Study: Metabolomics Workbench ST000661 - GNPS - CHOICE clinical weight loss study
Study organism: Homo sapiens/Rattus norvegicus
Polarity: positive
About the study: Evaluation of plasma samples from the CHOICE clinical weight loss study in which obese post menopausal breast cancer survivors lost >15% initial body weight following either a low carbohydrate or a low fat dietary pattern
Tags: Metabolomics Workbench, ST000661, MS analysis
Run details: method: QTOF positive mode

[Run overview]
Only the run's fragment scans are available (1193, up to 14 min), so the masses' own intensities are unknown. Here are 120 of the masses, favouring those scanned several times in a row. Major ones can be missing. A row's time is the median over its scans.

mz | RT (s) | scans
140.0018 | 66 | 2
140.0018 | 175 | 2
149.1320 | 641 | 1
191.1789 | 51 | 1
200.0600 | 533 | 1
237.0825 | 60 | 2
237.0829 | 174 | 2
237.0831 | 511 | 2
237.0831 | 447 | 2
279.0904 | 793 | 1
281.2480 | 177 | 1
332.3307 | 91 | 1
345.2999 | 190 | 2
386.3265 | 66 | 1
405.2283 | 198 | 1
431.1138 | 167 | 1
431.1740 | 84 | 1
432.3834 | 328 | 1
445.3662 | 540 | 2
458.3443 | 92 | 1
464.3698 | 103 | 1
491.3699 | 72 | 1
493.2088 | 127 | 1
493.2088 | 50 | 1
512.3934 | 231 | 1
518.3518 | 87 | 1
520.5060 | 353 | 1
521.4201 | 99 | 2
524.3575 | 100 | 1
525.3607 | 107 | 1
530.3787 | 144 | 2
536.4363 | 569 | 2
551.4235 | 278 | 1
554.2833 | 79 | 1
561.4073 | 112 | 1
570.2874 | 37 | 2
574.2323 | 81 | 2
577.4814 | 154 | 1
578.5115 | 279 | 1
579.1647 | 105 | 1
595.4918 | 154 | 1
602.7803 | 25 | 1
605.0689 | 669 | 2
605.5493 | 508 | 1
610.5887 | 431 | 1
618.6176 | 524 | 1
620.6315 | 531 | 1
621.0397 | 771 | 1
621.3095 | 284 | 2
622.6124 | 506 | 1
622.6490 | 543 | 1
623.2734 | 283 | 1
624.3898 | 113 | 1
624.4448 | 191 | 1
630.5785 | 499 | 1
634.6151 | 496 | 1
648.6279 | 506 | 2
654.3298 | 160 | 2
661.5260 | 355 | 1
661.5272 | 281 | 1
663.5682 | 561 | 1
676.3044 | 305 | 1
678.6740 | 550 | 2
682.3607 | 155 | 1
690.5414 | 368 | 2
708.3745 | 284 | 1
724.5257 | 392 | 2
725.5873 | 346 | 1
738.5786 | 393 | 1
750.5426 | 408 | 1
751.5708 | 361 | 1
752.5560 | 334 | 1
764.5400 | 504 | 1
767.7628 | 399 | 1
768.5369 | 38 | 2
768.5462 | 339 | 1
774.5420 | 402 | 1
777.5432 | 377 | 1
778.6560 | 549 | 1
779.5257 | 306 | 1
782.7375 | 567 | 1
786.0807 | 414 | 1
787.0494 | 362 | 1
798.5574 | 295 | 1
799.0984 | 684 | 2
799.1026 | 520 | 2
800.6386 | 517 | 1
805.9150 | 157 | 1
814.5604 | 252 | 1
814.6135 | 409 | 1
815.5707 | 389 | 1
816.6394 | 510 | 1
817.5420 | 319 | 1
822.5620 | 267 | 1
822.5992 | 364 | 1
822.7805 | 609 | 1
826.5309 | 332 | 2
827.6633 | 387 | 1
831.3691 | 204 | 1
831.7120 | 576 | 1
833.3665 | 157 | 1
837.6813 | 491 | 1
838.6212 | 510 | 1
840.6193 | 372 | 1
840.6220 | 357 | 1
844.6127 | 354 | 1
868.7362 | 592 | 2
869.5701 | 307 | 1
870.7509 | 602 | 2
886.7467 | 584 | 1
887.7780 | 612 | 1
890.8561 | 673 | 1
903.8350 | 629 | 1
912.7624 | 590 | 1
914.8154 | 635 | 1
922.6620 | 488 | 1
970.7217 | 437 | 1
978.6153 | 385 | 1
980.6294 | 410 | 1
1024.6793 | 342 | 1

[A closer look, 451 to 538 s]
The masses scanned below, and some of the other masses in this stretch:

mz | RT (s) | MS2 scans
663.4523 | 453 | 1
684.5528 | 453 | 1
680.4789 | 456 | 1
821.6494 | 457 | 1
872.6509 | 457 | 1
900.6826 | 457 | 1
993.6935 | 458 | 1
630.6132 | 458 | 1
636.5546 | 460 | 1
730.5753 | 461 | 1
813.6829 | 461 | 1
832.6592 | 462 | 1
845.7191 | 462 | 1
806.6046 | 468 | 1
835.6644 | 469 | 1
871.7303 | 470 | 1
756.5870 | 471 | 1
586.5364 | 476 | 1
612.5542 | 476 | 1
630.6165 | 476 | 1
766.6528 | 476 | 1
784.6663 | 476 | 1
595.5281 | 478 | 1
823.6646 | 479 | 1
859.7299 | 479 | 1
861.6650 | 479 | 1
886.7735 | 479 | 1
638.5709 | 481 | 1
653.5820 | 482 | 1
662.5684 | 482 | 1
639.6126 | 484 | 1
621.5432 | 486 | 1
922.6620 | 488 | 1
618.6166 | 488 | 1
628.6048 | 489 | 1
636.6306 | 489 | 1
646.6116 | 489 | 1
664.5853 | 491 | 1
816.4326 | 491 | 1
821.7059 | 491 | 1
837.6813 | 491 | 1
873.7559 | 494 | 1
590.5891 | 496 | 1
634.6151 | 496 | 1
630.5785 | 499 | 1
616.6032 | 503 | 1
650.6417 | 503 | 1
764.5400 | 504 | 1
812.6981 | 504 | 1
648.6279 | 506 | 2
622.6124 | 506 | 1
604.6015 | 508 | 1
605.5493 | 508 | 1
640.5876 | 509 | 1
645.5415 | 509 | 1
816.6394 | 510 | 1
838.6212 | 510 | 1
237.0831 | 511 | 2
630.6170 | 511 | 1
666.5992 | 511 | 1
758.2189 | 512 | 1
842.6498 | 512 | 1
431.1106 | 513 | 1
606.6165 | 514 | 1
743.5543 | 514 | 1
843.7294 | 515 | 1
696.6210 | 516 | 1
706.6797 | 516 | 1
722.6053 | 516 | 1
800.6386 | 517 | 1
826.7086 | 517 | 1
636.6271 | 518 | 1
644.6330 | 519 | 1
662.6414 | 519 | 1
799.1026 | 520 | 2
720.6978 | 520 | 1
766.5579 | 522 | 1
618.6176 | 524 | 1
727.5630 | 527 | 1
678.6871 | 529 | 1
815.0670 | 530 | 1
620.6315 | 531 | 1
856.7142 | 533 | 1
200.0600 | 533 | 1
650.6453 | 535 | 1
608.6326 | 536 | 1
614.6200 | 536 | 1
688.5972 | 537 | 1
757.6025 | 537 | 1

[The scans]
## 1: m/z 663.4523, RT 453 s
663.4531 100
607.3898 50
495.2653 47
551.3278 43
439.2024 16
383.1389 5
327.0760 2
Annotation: Putatively Tris(2,4-di-tert-butylphenyl)phosphate (C42H63O4P, [M+H]+): c1(OP(=O)(Oc2ccc(C(C)(C)C)cc2C(C)(C)C)Oc2ccc(C(C)(C)C)cc2C(C)(C)C)ccc(C(C)(C)C)cc1C(C)(C)C. Class: Organic acids and derivatives / Organic phosphoric acids and derivatives.
Annotated peaks:
383.1389 C22H24O4P+
439.2024 C26H32O4P+
495.2653 C30H40O4P+
551.3278 C34H48O4P+
607.3898 C38H56O4P+ (loss of C4H8)
663.4531 C42H64O4P+ (precursor)

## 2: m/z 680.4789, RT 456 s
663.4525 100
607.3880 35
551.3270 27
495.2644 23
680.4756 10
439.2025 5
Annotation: Appears at about the same time as scan 1, and the two masses fit one molecule, C42H63O4P, as [M+H]+ there and [M+NH4]+ here. [M+NH4]+ of C42H63O4P, probably Tris(2,4-di-tert-butylphenyl)phosphate, CC(C)(C)c1ccc(OP(=O)(Oc2ccc(C(C)(C)C)cc2C(C)(C)C)Oc2ccc(C(C)(C)C)cc2C(C)(C)C)c(C(C)(C)C)c1. (p = 0.73). Likely class: Organic phosphoric acids and derivatives.
Candidates for C42H63O4P [M+NH4]+, with the chance of each:
0.73 Tris(2,4-di-tert-butylphenyl)phosphate, CC(C)(C)c1ccc(OP(=O)(Oc2ccc(C(C)(C)C)cc2C(C)(C)C)Oc2ccc(C(C)(C)C)cc2C(C)(C)C)c(C(C)(C)C)c1
0.04 tris(3,5-ditert-butylphenyl) phosphate, CC(C)(C)c1cc(OP(=O)(Oc2cc(C(C)(C)C)cc(C(C)(C)C)c2)Oc2cc(C(C)(C)C)cc(C(C)(C)C)c2)cc(C(C)(C)C)c1
0.23 none of these
Annotated peaks:
439.2025 C26H32O4P+
495.2644 C30H40O4P+
551.3270 C34H48O4P+
663.4525 C42H64O4P+ (loss of NH3)
680.4756 C42H67NO4P+ (precursor)

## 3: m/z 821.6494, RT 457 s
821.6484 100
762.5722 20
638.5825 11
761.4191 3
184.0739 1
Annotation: Ion formula C46H91N2NaO6P+; adduct and structure open. A better scan would help confirm this.

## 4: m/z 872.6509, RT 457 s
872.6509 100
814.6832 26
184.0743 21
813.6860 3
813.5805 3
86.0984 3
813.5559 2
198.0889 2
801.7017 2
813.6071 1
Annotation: Best ion formula, uncertain: C50H92NNaO7P+.

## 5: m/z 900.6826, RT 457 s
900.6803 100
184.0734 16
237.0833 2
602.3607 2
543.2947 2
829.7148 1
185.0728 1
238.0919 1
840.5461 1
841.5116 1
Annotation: Likely formula C54H94NO7P ([M+H]+, ion C54H95NO7P+). A better scan would help confirm this. (p = 0.75).
Annotated peaks:
184.0734 C5H15NO4P+
602.3607 C34H53NO6P+
900.6803 C54H95NO7P+ (precursor)

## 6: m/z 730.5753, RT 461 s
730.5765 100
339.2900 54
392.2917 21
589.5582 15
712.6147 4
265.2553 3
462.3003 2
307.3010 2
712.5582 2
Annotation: A weak lead: PE O-36:2, C41H80NO7P, [M+H]+. (p = 0.54).
Annotated peaks:
339.2900 C21H39O3+
392.2917 C20H43NO4P+
589.5582 C39H73O3+
730.5765 C41H81NO7P+ (precursor)

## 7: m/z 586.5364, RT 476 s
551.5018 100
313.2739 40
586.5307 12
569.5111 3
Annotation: [M+NH4]+ of DG 16:0_16:0, C35H68O5 (rule-based lipid annotation).
Annotated peaks:
313.2739 C19H37O3+
551.5018 C35H67O4+ (loss of H2O + NH3)

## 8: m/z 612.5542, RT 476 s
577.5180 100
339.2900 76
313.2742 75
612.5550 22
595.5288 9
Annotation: diacylglycerol; DG 16:0_18:1; C37H70O5; [M+NH4]+.
Annotated peaks:
313.2742 C19H37O3+
339.2900 C21H39O3+
577.5180 C37H69O4+ (loss of H2O + NH3)
595.5288 C37H71O5+ (loss of NH3)
612.5550 C37H74NO5+ (precursor)

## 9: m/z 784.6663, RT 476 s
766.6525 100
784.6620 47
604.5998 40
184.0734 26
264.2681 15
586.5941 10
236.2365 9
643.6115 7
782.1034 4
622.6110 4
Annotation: Likely formula C46H89NO8 ([M+H]+, ion C46H90NO8+). (p = 0.98). Likely class: Sphingolipids.
Annotated peaks:
236.2365 C16H30N+
264.2681 C18H34N+
586.5941 C40H76NO+
604.5998 C40H78NO2+
766.6525 C46H88NO7+ (loss of H2O)
784.6620 C46H90NO8+ (precursor)

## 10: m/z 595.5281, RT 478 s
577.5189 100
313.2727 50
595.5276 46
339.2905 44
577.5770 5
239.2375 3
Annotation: Comes out with scan 8, and together they fit one molecule, C37H70O5, as [M+NH4]+ there and [M+H]+ here. So this ion is probably C37H71O5+.
Annotated peaks:
313.2727 C19H37O3+
339.2905 C21H39O3+
577.5189 C37H69O4+ (loss of H2O)
595.5276 C37H71O5+ (precursor)

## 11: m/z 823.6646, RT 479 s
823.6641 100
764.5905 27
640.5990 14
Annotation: Likely formula C46H93N2O6P ([M+Na]+, ion C46H93N2NaO6P+). (p = 0.99).
Annotated peaks:
640.5990 C41H79NNaO2+
764.5905 C43H84NNaO6P+ (loss of C3H9N)
823.6641 C46H93N2NaO6P+ (precursor)

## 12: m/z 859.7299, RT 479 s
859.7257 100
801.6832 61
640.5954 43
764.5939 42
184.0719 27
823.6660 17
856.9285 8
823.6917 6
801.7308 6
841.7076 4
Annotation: Best ion formula, uncertain: C49H100N2O7P+. A better scan would help confirm this. (p = 0.71).
Annotated peaks:
801.6832 C46H94N2O6P+ (loss of C3H6O)
859.7257 C49H100N2O7P+ (precursor)

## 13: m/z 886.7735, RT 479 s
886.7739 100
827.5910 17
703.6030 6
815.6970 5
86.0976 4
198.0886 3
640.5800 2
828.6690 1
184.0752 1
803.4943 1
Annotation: Best ion formula, uncertain: C56H102NO6+. The selected precursor is its M+2 isotope peak.

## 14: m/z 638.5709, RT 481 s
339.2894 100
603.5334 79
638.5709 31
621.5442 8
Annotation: The fragments point to diacylglycerol: DG 18:1_18:1, C39H72O5, [M+NH4]+.
Annotated peaks:
339.2894 C21H39O3+
603.5334 C39H71O4+ (loss of H2O + NH3)
621.5442 C39H73O5+ (loss of NH3)
638.5709 C39H76NO5+ (precursor)

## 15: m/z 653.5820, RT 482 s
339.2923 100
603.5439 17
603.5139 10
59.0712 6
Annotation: Best ion formula, uncertain: C42H78NaO3+. This ion alone may not settle the call.

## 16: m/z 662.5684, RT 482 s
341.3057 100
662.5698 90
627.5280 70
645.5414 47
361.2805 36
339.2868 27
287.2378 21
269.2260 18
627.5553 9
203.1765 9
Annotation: Ion formula C41H76NO5+; adduct and structure open. A better scan would help confirm this.

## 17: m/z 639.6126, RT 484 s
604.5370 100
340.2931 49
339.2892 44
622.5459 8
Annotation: Best ion formula, uncertain: C40H80NO4+. The selected precursor is its M+1 isotope peak.

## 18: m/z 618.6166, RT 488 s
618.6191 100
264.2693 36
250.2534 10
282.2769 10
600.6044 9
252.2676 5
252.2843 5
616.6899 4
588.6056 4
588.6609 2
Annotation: Ion formula C41H80NO2+; adduct and structure open. (p = 1.00). Likely class: Sphingolipids.
Annotated peaks:
250.2534 C17H32N+
252.2676 C17H34N+
264.2693 C18H34N+
588.6056 C40H78NO+ (loss of CH2O)
618.6191 C41H80NO2+ (precursor)

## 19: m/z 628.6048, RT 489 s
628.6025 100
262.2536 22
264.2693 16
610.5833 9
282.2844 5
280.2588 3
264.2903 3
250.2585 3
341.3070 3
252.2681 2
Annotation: Best ion formula, uncertain: C42H78NO2+. A better scan would help confirm this. (p = 0.81).
Annotated peaks:
252.2681 C17H34N+
262.2536 C18H32N+
264.2693 C18H34N+
341.3070 C24H39N+•
628.6025 C42H78NO2+ (precursor)

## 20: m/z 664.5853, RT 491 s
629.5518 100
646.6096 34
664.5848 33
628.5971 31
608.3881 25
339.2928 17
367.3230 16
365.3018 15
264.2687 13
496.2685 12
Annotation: Likely formula C41H74O5 ([M+NH4]+, ion C41H78NO5+). (p = 0.89). Likely class: Glycerolipids. A better scan would help confirm this.
Annotated peaks:
264.2687 C18H34N+
339.2928 C24H37N+•
367.3230 C23H43O3+
629.5518 C41H73O4+ (loss of H2O + NH3)
664.5848 C41H78NO5+ (precursor)

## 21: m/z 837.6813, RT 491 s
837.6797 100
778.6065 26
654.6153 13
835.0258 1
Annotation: Likely formula C47H95N2O6P ([M+Na]+, ion C47H95N2NaO6P+). (p = 0.90).
Annotated peaks:
778.6065 C44H86NNaO6P+ (loss of C3H9N)
837.6797 C47H95N2NaO6P+ (precursor)

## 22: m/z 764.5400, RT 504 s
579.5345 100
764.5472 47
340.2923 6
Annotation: Best ion formula, uncertain: C40H79NO10P+. (p = 0.90). Likely class: Glycerophospholipids.
Annotated peaks:
579.5345 C37H71O4+
764.5472 C40H79NO10P+ (precursor)

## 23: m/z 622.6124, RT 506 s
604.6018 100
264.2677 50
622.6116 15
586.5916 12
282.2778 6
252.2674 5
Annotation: Level 3: Cer 18:1;O2/22:0 | C40H79NO3 | [M+H]+.
Annotated peaks:
252.2674 C17H34N+
264.2677 C18H34N+
282.2778 C18H36NO+
586.5916 C40H76NO+ (loss of 2 H2O)
604.6018 C40H78NO2+ (loss of H2O)
622.6116 C40H80NO3+ (precursor)

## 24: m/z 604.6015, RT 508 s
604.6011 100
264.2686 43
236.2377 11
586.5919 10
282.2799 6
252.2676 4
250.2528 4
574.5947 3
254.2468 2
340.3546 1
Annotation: Comes out with scan 23, and the two masses fit one molecule, C40H79NO3, as [M+H]+ there and [M+H-H2O]+ here. So this ion is probably C40H78NO2+.
Annotated peaks:
236.2377 C16H30N+
250.2528 C17H32N+
252.2676 C17H34N+
254.2468 C16H32NO+
264.2686 C18H34N+
282.2799 C18H36NO+
574.5947 C39H76NO+ (loss of CH2O)
586.5919 C40H76NO+ (loss of H2O)
604.6011 C40H78NO2+ (precursor)

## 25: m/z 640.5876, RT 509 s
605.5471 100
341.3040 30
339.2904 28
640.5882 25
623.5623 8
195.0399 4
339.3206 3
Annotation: [M+NH4]+ of DG 18:0_18:1, C39H74O5 (rule-based lipid annotation).
Annotated peaks:
339.2904 C21H39O3+
341.3040 C21H41O3+
623.5623 C39H75O5+ (loss of NH3)
640.5882 C39H78NO5+ (precursor)

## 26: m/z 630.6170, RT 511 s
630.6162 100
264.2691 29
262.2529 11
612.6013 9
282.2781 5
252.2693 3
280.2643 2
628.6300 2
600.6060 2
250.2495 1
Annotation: Ion formula C42H80NO2+; adduct and structure open. (p = 1.00). Likely class: Sphingolipids.
Annotated peaks:
252.2693 C17H34N+
262.2529 C18H32N+
264.2691 C18H34N+
280.2643 C18H34NO+
282.2781 C18H36NO+
600.6060 C41H78NO+ (loss of CH2O)
630.6162 C42H80NO2+ (precursor)

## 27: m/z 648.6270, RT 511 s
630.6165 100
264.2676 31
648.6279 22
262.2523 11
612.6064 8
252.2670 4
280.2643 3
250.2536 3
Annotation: A weak lead: Cer 42:2;O2, C42H81NO3, [M+H]+. (p = 0.55).
Annotated peaks:
262.2523 C18H32N+
264.2676 C18H34N+
612.6064 C42H78NO+ (loss of 2 H2O)
630.6165 C42H80NO2+ (loss of H2O)
648.6279 C42H82NO3+ (precursor)

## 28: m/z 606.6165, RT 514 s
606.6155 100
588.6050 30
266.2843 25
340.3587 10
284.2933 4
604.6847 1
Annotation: Ion formula C40H80NO2+; adduct and structure open. (p = 1.00). Likely class: Sphingolipids.
Annotated peaks:
266.2843 C18H36N+
340.3587 C22H46NO+
588.6050 C40H78NO+ (loss of H2O)
606.6155 C40H80NO2+ (precursor)

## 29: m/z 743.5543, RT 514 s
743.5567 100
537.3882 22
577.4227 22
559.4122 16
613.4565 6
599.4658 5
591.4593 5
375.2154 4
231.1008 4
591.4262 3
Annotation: Formula candidates: C44H75N2O7+, score 0.17.

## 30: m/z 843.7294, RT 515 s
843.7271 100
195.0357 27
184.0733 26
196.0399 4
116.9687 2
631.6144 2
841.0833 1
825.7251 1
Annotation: [M+H]+ of SM 44:1;O2, C49H99N2O6P (rule-based lipid annotation).
Annotated peaks:
184.0733 C5H15NO4P+
843.7271 C49H100N2O6P+ (precursor)

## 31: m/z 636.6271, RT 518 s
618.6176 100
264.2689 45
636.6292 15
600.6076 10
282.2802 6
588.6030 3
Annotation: Cer 18:1;O2/23:0, C41H81NO3, [M+H]+; ceramide by its class-specific fragments. Double-bond positions are not determined.
Annotated peaks:
264.2689 C18H34N+
282.2802 C18H36NO+
600.6076 C41H78NO+ (loss of 2 H2O)
618.6176 C41H80NO2+ (loss of H2O)
636.6292 C41H82NO3+ (precursor)

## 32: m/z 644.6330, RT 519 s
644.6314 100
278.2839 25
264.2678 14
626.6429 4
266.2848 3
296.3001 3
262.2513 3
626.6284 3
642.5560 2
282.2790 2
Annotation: Ion formula C43H82NO2+; adduct and structure open. (p = 0.99). Likely class: Sphingolipids.
Annotated peaks:
264.2678 C18H34N+
266.2848 C18H36N+
278.2839 C19H36N+
282.2790 C18H36NO+
644.6314 C43H82NO2+ (precursor)

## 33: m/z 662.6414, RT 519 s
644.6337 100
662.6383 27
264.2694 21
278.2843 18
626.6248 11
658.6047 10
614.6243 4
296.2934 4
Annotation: A weak lead: Cer 43:2;O2, C43H83NO3, [M+H]+. (p = 0.58).
Annotated peaks:
264.2694 C18H34N+
278.2843 C19H36N+
614.6243 C42H80NO+ (loss of CH4O2)
626.6248 C43H80NO+ (loss of 2 H2O)
644.6337 C43H82NO2+ (loss of H2O)
662.6383 C43H84NO3+ (precursor)

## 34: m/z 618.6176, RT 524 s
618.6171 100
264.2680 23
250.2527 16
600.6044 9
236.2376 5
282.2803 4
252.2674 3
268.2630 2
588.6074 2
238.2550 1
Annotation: Cer 41:1;O2, C41H81NO3, [M+H-H2O]+; ceramide by its class-specific fragments.
Annotated peaks:
236.2376 C16H30N+
250.2527 C17H32N+
252.2674 C17H34N+
264.2680 C18H34N+
268.2630 C17H34NO+
282.2803 C18H36NO+
588.6074 C40H78NO+ (loss of CH2O)
618.6171 C41H80NO2+ (precursor)

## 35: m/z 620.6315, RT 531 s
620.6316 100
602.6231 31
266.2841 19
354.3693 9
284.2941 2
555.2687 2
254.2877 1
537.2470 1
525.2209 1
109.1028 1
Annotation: Ion formula C41H82NO2+; adduct and structure open. (p = 1.00). Likely class: Sphingolipids.
Candidates for C41H81NO2 [M+H]+, with the chance of each:
0.21 CCCCCCCCCCCCCC=CC(O)C(C)NC(=O)CCCCCCCCCCCCCCCCCCCCCC (in silico)
0.79 none of these
Annotated peaks:
266.2841 C18H36N+
284.2941 C18H38NO+
602.6231 C41H80NO+ (loss of H2O)
620.6316 C41H82NO2+ (precursor)

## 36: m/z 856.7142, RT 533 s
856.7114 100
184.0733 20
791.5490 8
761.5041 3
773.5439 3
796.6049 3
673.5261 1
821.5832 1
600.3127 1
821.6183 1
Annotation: ether phosphatidylcholine; PC O-42:2; C50H98NO7P; [M+H]+.
Annotated peaks:
184.0733 C5H15NO4P+
856.7114 C50H99NO7P+ (precursor)

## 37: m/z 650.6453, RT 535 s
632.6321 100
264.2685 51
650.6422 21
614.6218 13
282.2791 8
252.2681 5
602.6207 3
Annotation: Lipid: Cer 18:1;O2/24:0 (C42H83NO3, [M+H]+).
Annotated peaks:
252.2681 C17H34N+
264.2685 C18H34N+
282.2791 C18H36NO+
614.6218 C42H80NO+ (loss of 2 H2O)
632.6321 C42H82NO2+ (loss of H2O)
650.6422 C42H84NO3+ (precursor)

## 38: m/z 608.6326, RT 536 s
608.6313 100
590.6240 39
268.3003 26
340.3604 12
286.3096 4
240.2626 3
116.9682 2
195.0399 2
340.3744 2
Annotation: Likely formula C40H81NO2 ([M+H]+, ion C40H82NO2+). (p = 0.99).
Annotated peaks:
268.3003 C18H38N+
286.3096 C18H40NO+
590.6240 C40H80NO+ (loss of H2O)
608.6313 C40H82NO2+ (precursor)

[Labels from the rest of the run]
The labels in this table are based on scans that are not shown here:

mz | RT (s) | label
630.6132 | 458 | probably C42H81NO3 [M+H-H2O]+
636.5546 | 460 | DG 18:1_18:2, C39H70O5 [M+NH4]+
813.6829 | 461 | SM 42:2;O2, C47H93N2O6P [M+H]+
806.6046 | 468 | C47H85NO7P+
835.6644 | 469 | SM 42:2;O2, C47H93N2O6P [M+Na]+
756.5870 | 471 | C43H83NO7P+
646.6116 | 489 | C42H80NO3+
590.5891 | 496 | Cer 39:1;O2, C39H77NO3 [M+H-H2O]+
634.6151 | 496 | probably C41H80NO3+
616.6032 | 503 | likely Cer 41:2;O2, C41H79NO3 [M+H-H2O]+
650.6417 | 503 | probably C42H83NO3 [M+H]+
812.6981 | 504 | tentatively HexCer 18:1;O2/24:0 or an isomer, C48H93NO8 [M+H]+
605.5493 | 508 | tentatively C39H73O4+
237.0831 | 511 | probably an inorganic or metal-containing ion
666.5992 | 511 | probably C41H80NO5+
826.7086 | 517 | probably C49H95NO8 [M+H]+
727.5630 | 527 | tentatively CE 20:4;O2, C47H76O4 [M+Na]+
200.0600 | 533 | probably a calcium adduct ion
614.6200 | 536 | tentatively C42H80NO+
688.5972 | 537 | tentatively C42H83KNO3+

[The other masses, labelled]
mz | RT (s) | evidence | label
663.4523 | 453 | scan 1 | putatively Tris(2,4-di-tert-butylphenyl)phosphate, C42H63O4P [M+H]+, usually a lab contaminant
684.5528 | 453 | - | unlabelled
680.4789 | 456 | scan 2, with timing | probably [M+NH4]+ of the molecule that gives 663.4523 (putatively Tris(2,4-di-tert-butylphenyl)phosphate), usually a lab contaminant
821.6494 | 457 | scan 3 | probably C46H91N2NaO6P+
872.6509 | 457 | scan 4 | tentatively C50H92NNaO7P+
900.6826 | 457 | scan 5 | probably C54H94NO7P [M+H]+
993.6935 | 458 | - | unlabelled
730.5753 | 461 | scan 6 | tentatively PE O-36:2, C41H80NO7P [M+H]+
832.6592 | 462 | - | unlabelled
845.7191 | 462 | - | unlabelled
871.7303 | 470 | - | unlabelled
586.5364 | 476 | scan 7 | DG 16:0_16:0, C35H68O5 [M+NH4]+
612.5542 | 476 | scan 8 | DG 16:0_18:1, C37H70O5 [M+NH4]+
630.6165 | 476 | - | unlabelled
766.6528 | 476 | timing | probably [M+H-H2O]+ of the molecule that gives 784.6663 (C46H89NO8)
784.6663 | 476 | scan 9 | probably C46H89NO8 [M+H]+
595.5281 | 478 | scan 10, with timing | probably [M+H]+ of the molecule that gives 612.5542 (DG 16:0_18:1)
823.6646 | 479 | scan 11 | probably C46H93N2O6P [M+Na]+
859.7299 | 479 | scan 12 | tentatively C49H100N2O7P+
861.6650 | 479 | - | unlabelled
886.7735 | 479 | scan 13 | perhaps an isotope peak of C56H102NO6+
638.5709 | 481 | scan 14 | DG 18:1_18:1, C39H72O5 [M+NH4]+
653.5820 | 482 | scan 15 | tentatively C42H78NaO3+
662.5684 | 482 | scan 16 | probably C41H76NO5+
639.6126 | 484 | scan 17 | perhaps an isotope peak of C40H80NO4+
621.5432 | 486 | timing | probably [M+H]+ of the molecule that gives 638.5709 (DG 18:1_18:1)
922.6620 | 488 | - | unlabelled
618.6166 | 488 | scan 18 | C41H80NO2+
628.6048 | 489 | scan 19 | tentatively C42H78NO2+
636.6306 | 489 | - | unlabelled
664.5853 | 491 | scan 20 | probably C41H74O5 [M+NH4]+
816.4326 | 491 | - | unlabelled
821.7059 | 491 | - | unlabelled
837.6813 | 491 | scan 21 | probably C47H95N2O6P [M+Na]+
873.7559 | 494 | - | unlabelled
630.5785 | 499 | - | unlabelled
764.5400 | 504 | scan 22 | tentatively C40H79NO10P+
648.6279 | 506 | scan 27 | tentatively Cer 42:2;O2, C42H81NO3 [M+H]+
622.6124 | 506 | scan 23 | Cer 18:1;O2/22:0, C40H79NO3 [M+H]+
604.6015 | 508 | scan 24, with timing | probably [M+H-H2O]+ of the molecule that gives 622.6124 (Cer 18:1;O2/22:0)
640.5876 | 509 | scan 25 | DG 18:0_18:1, C39H74O5 [M+NH4]+
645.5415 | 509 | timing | probably [M+Na]+ of the molecule that gives 640.5876 (DG 18:0_18:1)
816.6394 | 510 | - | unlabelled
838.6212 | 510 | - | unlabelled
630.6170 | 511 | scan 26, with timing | probably [M+H-H2O]+ of the molecule that gives 648.6279 (tentatively Cer 42:2;O2)
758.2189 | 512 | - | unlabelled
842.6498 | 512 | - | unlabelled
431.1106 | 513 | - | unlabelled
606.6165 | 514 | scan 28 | C40H80NO2+
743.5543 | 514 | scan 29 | unlabelled
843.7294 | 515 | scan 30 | SM 44:1;O2, C49H99N2O6P [M+H]+
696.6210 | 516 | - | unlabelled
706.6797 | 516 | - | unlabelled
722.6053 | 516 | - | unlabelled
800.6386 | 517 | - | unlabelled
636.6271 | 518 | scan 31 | Cer 18:1;O2/23:0, C41H81NO3 [M+H]+
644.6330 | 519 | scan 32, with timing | probably [M+H-H2O]+ of the molecule that gives 662.6414 (tentatively Cer 43:2;O2)
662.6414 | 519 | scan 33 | tentatively Cer 43:2;O2, C43H83NO3 [M+H]+
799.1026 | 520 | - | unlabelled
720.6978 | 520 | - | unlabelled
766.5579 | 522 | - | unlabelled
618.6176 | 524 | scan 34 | Cer 41:1;O2, C41H81NO3 [M+H-H2O]+
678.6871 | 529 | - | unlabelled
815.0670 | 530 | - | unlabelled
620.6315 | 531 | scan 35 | C41H82NO2+
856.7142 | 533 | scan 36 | PC O-42:2, C50H98NO7P [M+H]+
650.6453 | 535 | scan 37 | Cer 18:1;O2/24:0, C42H83NO3 [M+H]+
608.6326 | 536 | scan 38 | probably C40H81NO2 [M+H]+
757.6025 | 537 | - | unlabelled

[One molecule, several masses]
- At 453 s, 2 masses probably come from one molecule, putatively Tris(2,4-di-tert-butylphenyl)phosphate (C42H63O4P), usually a lab contaminant: 663.4523 [M+H]+ and 680.4789 [M+NH4]+.
- At 476 s, 2 masses probably come from one molecule, DG 16:0_18:1 (C37H70O5): 612.5542 [M+NH4]+ and 595.5281 [M+H]+.
- At 476 s, 2 masses probably come from one molecule, C46H89NO8: 784.6663 [M+H]+ and 766.6528 [M+H-H2O]+.
- At 481 s, 2 masses probably come from one molecule, DG 18:1_18:1 (C39H72O5): 638.5709 [M+NH4]+ and 621.5432 [M+H]+.
- At 506 s, 2 masses probably come from one molecule, tentatively Cer 42:2;O2 (C42H81NO3): 648.6279 [M+H]+ and 630.6170 [M+H-H2O]+.
- At 506 s, 2 masses probably come from one molecule, Cer 18:1;O2/22:0 (C40H79NO3): 622.6124 [M+H]+ and 604.6015 [M+H-H2O]+.
- At 509 s, 2 masses probably come from one molecule, DG 18:0_18:1 (C39H74O5): 640.5876 [M+NH4]+ and 645.5415 [M+Na]+.
- At 519 s, 2 masses probably come from one molecule, tentatively Cer 43:2;O2 (C43H83NO3): 662.6414 [M+H]+ and 644.6330 [M+H-H2O]+.